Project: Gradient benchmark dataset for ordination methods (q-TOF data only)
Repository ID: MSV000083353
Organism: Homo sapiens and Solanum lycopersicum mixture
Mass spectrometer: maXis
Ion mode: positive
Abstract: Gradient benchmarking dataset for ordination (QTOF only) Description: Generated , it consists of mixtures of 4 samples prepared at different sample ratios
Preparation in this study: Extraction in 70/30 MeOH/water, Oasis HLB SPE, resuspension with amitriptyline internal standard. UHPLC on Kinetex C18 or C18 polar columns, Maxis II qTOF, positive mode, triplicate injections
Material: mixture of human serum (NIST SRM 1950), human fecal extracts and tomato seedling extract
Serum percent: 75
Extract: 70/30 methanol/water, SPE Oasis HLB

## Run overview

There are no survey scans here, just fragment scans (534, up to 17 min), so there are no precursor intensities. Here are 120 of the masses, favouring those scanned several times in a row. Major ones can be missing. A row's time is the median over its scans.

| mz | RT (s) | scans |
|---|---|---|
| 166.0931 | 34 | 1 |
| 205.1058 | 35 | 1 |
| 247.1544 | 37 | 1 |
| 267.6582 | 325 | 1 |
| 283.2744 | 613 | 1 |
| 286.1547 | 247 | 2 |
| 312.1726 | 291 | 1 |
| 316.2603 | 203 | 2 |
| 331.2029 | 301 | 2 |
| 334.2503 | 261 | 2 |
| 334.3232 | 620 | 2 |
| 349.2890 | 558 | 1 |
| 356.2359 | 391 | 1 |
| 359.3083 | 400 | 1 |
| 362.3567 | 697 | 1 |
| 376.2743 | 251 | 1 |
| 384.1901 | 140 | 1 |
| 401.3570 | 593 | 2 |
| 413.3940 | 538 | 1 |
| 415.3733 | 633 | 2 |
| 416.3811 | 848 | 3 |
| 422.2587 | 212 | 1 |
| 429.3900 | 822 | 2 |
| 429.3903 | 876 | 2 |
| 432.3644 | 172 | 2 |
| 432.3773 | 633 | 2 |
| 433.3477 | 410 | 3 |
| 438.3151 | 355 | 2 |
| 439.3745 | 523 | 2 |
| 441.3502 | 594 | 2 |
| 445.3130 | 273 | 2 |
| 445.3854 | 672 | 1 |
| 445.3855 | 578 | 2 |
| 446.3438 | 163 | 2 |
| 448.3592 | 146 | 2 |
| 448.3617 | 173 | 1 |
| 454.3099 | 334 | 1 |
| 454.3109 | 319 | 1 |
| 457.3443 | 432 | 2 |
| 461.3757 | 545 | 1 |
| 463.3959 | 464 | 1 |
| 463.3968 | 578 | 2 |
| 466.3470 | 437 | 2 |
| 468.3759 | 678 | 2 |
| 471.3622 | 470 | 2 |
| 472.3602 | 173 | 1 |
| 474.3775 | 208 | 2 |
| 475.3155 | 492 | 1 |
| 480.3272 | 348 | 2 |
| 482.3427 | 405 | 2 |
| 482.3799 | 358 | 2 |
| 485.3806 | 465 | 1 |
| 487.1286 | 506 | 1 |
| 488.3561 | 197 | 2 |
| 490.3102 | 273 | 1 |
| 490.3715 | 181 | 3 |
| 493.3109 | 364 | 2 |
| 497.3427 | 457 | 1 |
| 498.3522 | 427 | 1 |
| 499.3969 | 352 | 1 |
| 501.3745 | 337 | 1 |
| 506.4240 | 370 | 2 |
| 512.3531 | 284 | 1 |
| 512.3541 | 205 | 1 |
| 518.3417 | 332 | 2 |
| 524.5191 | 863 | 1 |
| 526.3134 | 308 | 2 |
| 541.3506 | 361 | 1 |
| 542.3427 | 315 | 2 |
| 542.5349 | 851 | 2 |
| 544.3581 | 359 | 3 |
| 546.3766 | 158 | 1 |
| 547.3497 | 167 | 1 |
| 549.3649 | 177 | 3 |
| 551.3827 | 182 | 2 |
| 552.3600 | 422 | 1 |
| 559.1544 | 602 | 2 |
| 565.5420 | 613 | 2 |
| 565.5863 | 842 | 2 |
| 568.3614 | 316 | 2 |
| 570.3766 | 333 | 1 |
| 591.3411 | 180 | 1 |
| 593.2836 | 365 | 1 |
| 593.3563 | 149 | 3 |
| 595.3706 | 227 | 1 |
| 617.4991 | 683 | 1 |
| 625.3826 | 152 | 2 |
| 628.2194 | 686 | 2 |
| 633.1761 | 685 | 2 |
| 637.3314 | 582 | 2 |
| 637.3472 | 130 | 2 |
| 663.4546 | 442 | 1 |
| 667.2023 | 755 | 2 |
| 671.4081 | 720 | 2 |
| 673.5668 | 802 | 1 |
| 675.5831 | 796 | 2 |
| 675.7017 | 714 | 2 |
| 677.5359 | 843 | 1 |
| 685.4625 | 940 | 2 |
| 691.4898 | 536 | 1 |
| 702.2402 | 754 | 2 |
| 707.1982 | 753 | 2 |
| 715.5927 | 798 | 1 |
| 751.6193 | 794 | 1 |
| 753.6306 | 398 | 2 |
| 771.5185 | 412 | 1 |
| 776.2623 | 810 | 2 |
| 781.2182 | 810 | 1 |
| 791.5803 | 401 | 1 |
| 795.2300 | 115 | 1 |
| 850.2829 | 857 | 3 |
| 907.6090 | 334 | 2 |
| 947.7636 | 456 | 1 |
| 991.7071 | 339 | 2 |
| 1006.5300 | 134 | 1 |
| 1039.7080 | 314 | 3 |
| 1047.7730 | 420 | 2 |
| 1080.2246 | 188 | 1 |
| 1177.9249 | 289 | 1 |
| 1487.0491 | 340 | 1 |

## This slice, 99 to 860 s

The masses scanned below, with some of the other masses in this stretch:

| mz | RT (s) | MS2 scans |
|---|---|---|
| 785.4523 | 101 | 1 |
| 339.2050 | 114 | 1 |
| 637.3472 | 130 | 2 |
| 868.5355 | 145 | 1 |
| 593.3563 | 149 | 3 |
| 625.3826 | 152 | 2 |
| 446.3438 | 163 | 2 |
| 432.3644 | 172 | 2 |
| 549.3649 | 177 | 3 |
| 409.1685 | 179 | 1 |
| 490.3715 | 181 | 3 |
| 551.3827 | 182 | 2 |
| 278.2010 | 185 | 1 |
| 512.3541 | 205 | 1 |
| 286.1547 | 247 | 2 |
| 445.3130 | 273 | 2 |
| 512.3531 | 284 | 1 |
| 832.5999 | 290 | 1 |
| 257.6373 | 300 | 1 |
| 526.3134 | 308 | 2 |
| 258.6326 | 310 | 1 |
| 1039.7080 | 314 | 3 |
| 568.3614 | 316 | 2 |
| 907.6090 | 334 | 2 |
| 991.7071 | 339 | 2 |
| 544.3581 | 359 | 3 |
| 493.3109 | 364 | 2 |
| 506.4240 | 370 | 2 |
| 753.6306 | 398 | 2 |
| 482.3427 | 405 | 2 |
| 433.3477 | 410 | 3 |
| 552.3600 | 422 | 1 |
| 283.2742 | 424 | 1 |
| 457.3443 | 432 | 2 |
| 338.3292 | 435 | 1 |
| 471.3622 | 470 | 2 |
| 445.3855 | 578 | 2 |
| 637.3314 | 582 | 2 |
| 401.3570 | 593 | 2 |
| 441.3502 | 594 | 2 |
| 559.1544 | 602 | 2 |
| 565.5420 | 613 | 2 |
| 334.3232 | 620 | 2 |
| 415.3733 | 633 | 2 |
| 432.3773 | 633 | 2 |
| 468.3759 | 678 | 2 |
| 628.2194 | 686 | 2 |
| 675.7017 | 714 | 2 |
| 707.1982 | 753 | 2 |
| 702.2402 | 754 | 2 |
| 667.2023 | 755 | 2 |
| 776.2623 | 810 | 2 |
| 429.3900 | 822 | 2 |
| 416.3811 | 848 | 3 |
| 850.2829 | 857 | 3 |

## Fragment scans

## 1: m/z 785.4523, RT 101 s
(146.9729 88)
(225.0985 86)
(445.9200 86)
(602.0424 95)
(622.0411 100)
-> Ion formula probably C44H65O12+. This scan alone may not settle the call.

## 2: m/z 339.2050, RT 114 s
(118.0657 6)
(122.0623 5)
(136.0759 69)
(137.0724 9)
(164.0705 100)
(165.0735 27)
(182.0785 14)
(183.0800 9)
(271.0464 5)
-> Likely formula C21H26N2O2 ([M+H]+, ion C21H27N2O2+).
Assigned peaks:
- m/z 183.0800 C13H11O+ (C8H16N2O lost)
- m/z 164.0705 C9H10NO2+ (C12H17N lost)
- m/z 137.0724 C7H9N2O+
- m/z 136.0759 C8H10NO+
- m/z 118.0657 C8H8N+

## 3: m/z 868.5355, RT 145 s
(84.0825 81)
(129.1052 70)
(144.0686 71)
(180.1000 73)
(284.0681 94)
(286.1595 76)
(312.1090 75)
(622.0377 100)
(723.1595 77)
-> Ion formula probably C46H78NO14+. This scan alone may not settle the call.
Assigned peaks:
- m/z 312.1090 C14H18NO7+
- m/z 286.1595 C21H20N+
- m/z 180.1000 C10H14NO2+
- m/z 84.0825 C5H10N+

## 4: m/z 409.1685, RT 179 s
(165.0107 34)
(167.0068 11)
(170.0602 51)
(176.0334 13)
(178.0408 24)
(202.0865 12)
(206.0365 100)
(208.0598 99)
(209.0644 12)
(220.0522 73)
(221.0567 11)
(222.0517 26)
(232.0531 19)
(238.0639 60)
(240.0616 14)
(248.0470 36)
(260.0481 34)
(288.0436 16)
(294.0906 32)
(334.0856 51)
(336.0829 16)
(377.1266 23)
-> Likely metal adduct ion.

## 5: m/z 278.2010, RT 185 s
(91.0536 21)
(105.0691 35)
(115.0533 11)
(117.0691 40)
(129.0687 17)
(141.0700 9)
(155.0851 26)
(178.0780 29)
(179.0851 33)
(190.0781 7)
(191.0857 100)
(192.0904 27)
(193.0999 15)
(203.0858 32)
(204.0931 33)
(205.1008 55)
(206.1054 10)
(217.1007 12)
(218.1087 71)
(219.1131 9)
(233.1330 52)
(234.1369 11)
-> Likely calcium adduct ion: CaC12H32NO3+.

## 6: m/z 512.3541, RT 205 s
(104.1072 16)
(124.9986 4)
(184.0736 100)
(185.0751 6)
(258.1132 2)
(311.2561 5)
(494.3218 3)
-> Ion formula probably C25H55NO5PS+.
Assigned peaks:
- m/z 104.1072 C5H14NO+

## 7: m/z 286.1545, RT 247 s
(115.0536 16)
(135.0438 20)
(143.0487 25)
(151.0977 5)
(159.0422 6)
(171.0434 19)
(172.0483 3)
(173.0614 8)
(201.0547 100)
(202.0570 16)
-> Ion formula probably C16H20N3O2+.
Assigned peaks:
- m/z 173.0614 C11H9O2+ (C5H11N3 lost)
- m/z 171.0434 C11H7O2+ (C5H13N3 lost)
- m/z 143.0487 C10H7O+ (C6H13N3O lost)
- m/z 135.0438 C8H7O2+ (C8H13N3 lost)
- m/z 115.0536 C9H7+ (C7H13N3O2 lost)

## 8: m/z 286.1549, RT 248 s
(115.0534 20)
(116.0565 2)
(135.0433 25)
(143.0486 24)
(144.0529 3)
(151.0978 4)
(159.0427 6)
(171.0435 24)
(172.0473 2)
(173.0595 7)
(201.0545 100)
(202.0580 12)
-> Ion formula probably C16H20N3O2+.
Assigned peaks:
- m/z 173.0595 C11H9O2+ (C5H11N3 lost)
- m/z 171.0435 C11H7O2+ (C5H13N3 lost)
- m/z 143.0486 C10H7O+ (C6H13N3O lost)
- m/z 135.0433 C8H7O2+ (C8H13N3 lost)
- m/z 115.0534 C9H7+ (C7H13N3O2 lost)

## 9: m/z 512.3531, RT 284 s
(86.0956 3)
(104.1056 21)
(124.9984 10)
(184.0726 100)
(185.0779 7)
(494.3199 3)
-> Ion formula probably C25H55NO5PS+.
Assigned peaks:
- m/z 184.0726 C5H15NO4P+
- m/z 124.9984 C2H6O4P+
- m/z 104.1056 C5H14NO+

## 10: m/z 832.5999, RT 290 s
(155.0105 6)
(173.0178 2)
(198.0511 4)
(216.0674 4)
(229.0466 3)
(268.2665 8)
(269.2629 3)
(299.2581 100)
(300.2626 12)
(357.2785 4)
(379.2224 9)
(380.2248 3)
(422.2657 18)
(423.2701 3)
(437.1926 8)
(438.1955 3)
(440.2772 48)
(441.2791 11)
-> Ion formula probably C45H87NO10P+.
Assigned peaks:
- m/z 299.2581 C18H35O3+
- m/z 268.2665 C17H34NO+
- m/z 216.0674 C12H10NO3+
- m/z 198.0511 C5H13NO5P+
- m/z 155.0105 C3H8O5P+
Chance of each structure for C45H86NO10P [M+H]+:
- CCCCCCCCC=CCCCCCCCCCCCCCC(=O)NC(COP(=O)(O)OCC(O)COC(=O)CCCCCCCCCCCCCC)C(=O)O: 43%
- other: 57%

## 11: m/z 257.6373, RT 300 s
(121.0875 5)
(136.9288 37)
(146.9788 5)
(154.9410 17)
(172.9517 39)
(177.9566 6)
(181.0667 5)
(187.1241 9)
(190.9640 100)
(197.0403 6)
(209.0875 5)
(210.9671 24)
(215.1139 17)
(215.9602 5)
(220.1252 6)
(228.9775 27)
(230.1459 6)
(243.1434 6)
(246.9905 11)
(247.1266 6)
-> Likely inorganic or metal-containing ion.

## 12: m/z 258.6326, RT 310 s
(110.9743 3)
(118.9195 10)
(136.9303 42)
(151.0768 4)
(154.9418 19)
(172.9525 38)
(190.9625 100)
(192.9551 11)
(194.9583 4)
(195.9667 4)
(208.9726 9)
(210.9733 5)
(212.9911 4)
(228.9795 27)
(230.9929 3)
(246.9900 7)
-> Likely inorganic or metal-containing ion.

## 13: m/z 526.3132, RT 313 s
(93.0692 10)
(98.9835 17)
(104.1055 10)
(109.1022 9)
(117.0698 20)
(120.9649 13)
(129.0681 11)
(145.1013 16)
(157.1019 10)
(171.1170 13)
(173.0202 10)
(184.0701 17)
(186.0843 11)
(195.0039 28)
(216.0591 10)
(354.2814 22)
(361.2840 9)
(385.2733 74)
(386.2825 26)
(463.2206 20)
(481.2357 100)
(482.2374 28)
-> Ion formula probably C24H49NO9P+. Another ion of the same compound would help confirm this.
Assigned peaks:
- m/z 386.2825 C21H41NO3P+ (C3H8O6 lost)
- m/z 385.2733 C18H42O6P+ (C6H7NO3 lost)
- m/z 361.2840 C20H42O3P+ (C4H7NO6 lost)
- m/z 195.0039 C5H8O6P+
- m/z 173.0202 C3H10O6P+
- m/z 171.1170 C13H15+
- m/z 157.1019 C12H13+
- m/z 145.1013 C11H13+
- m/z 129.0681 C10H9+
- m/z 117.0698 C9H9+
- m/z 109.1022 C8H13+
- m/z 104.1055 C5H14NO+
- m/z 98.9835 H4O4P+
- m/z 93.0692 C7H9+

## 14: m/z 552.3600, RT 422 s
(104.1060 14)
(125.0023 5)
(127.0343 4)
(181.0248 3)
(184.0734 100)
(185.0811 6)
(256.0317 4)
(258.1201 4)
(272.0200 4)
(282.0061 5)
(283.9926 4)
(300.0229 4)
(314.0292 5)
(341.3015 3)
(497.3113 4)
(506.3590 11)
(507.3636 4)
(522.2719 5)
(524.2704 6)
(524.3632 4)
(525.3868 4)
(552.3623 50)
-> Tentatively the lipid PC 19:0 (C27H54NO8P, [M+H]+).
Assigned peaks:
- m/z 552.3623 C27H55NO8P+ (precursor)
- m/z 506.3590 C26H53NO6P+ (CH2O2 lost)
- m/z 185.0811 C9H13O4+
- m/z 104.1060 C5H14NO+

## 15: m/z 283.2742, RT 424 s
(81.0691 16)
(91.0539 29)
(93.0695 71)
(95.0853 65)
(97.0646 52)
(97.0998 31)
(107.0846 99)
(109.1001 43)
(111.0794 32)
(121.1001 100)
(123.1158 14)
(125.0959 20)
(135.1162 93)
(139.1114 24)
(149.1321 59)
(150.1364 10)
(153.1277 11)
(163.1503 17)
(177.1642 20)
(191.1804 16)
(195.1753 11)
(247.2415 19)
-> Ion formula probably C17H35N2O+. This spectrum alone may not be enough to confirm it.
Assigned peaks:
- m/z 195.1753 C13H23O+ (C4H12N2 lost)
- m/z 191.1804 C14H23+
- m/z 153.1277 C10H17O+ (C7H18N2 lost)
- m/z 149.1321 C11H17+
- m/z 139.1114 C9H15O+ (C8H20N2 lost)
- m/z 135.1162 C10H15+
- m/z 125.0959 C8H13O+ (C9H22N2 lost)
- m/z 123.1158 C9H15+ (C8H20N2O lost)
- m/z 121.1001 C9H13+
- m/z 111.0794 C7H11O+ (C10H24N2 lost)
- m/z 109.1001 C8H13+ (C9H22N2O lost)
- m/z 107.0846 C8H11+
- m/z 97.0998 C7H13+ (C10H22N2O lost)
- m/z 97.0646 C6H9O+ (C11H26N2 lost)
- m/z 95.0853 C7H11+ (C10H24N2O lost)
- m/z 93.0695 C7H9+
- m/z 91.0539 C7H7+
- m/z 81.0691 C6H9+

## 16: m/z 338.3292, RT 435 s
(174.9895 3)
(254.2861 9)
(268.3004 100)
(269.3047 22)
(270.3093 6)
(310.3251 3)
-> Ion formula probably C19H40N5+.
Assigned peaks:
- m/z 254.2861 C17H36N+ (C2H4N4 lost)

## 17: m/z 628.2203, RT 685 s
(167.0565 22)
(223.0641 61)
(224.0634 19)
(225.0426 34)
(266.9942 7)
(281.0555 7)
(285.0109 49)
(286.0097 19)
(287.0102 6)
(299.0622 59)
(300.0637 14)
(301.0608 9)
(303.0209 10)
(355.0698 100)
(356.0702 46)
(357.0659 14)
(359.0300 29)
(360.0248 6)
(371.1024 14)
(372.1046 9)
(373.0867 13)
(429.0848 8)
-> Likely siloxane background ion.

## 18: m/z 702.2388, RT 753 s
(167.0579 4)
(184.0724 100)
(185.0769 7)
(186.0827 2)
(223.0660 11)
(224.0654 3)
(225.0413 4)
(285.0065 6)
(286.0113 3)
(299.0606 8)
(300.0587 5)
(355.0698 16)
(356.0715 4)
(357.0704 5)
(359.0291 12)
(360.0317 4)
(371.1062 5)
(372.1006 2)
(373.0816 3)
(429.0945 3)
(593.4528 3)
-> Likely siloxane background ion. This scan alone may not settle the call.

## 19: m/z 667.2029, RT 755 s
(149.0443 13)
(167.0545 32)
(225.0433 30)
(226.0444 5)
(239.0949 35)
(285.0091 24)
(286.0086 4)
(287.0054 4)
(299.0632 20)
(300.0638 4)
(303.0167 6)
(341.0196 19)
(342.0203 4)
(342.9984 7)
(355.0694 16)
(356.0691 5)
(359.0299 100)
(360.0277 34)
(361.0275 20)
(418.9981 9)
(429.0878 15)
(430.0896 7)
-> Likely siloxane background ion.

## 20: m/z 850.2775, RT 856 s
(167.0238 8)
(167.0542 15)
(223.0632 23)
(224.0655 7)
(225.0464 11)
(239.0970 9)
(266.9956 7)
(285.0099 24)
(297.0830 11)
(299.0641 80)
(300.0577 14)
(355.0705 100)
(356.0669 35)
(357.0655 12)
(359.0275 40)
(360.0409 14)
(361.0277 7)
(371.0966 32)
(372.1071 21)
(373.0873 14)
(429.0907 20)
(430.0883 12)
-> Likely siloxane background ion.

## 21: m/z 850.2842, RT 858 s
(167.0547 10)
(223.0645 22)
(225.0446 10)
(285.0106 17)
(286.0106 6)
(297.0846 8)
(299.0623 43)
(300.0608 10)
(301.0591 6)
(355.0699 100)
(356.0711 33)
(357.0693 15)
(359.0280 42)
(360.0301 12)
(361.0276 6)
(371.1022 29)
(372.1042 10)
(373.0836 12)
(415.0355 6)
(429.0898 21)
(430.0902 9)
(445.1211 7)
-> Likely siloxane background ion.

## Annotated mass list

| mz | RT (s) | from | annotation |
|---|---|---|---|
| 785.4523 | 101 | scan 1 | tentatively C44H65O12+ |
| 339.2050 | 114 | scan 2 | probably C21H26N2O2 [M+H]+ |
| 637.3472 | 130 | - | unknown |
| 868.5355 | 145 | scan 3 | tentatively C46H78NO14+ |
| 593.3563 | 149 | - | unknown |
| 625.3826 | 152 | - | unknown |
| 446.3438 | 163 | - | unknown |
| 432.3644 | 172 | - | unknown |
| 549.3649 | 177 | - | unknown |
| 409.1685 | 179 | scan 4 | probably a metal adduct ion |
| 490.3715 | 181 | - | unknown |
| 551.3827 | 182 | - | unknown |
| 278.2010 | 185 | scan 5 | probably a calcium adduct ion |
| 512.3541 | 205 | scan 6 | tentatively C25H55NO5PS+ |
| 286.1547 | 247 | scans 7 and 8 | tentatively C16H20N3O2+ |
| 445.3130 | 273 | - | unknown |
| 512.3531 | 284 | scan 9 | tentatively C25H55NO5PS+ |
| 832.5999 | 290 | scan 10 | tentatively C45H87NO10P+ |
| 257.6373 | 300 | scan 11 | probably an inorganic or metal-containing ion |
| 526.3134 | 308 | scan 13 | tentatively C24H49NO9P+ |
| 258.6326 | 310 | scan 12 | probably an inorganic or metal-containing ion |
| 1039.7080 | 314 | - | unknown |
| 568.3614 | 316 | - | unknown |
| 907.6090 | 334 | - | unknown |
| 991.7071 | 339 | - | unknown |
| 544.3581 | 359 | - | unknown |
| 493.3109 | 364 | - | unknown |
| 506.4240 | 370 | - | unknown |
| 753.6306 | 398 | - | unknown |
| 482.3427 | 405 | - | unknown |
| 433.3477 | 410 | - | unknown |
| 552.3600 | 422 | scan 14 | tentatively PC 19:0, C27H54NO8P [M+H]+ |
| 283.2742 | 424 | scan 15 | tentatively C17H35N2O+ |
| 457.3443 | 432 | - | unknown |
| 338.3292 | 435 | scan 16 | tentatively C19H40N5+ |
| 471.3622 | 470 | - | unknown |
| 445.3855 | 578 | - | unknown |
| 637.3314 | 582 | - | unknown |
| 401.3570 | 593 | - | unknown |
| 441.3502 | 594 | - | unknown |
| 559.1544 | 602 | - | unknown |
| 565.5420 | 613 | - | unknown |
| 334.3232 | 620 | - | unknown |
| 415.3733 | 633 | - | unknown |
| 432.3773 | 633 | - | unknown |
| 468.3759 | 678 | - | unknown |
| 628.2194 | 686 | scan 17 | probably a siloxane background ion |
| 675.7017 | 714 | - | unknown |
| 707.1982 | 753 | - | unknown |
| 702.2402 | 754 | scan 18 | probably a siloxane background ion |
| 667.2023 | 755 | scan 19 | probably a siloxane background ion |
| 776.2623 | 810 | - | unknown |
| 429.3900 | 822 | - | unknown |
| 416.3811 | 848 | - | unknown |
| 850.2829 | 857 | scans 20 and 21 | probably a siloxane background ion |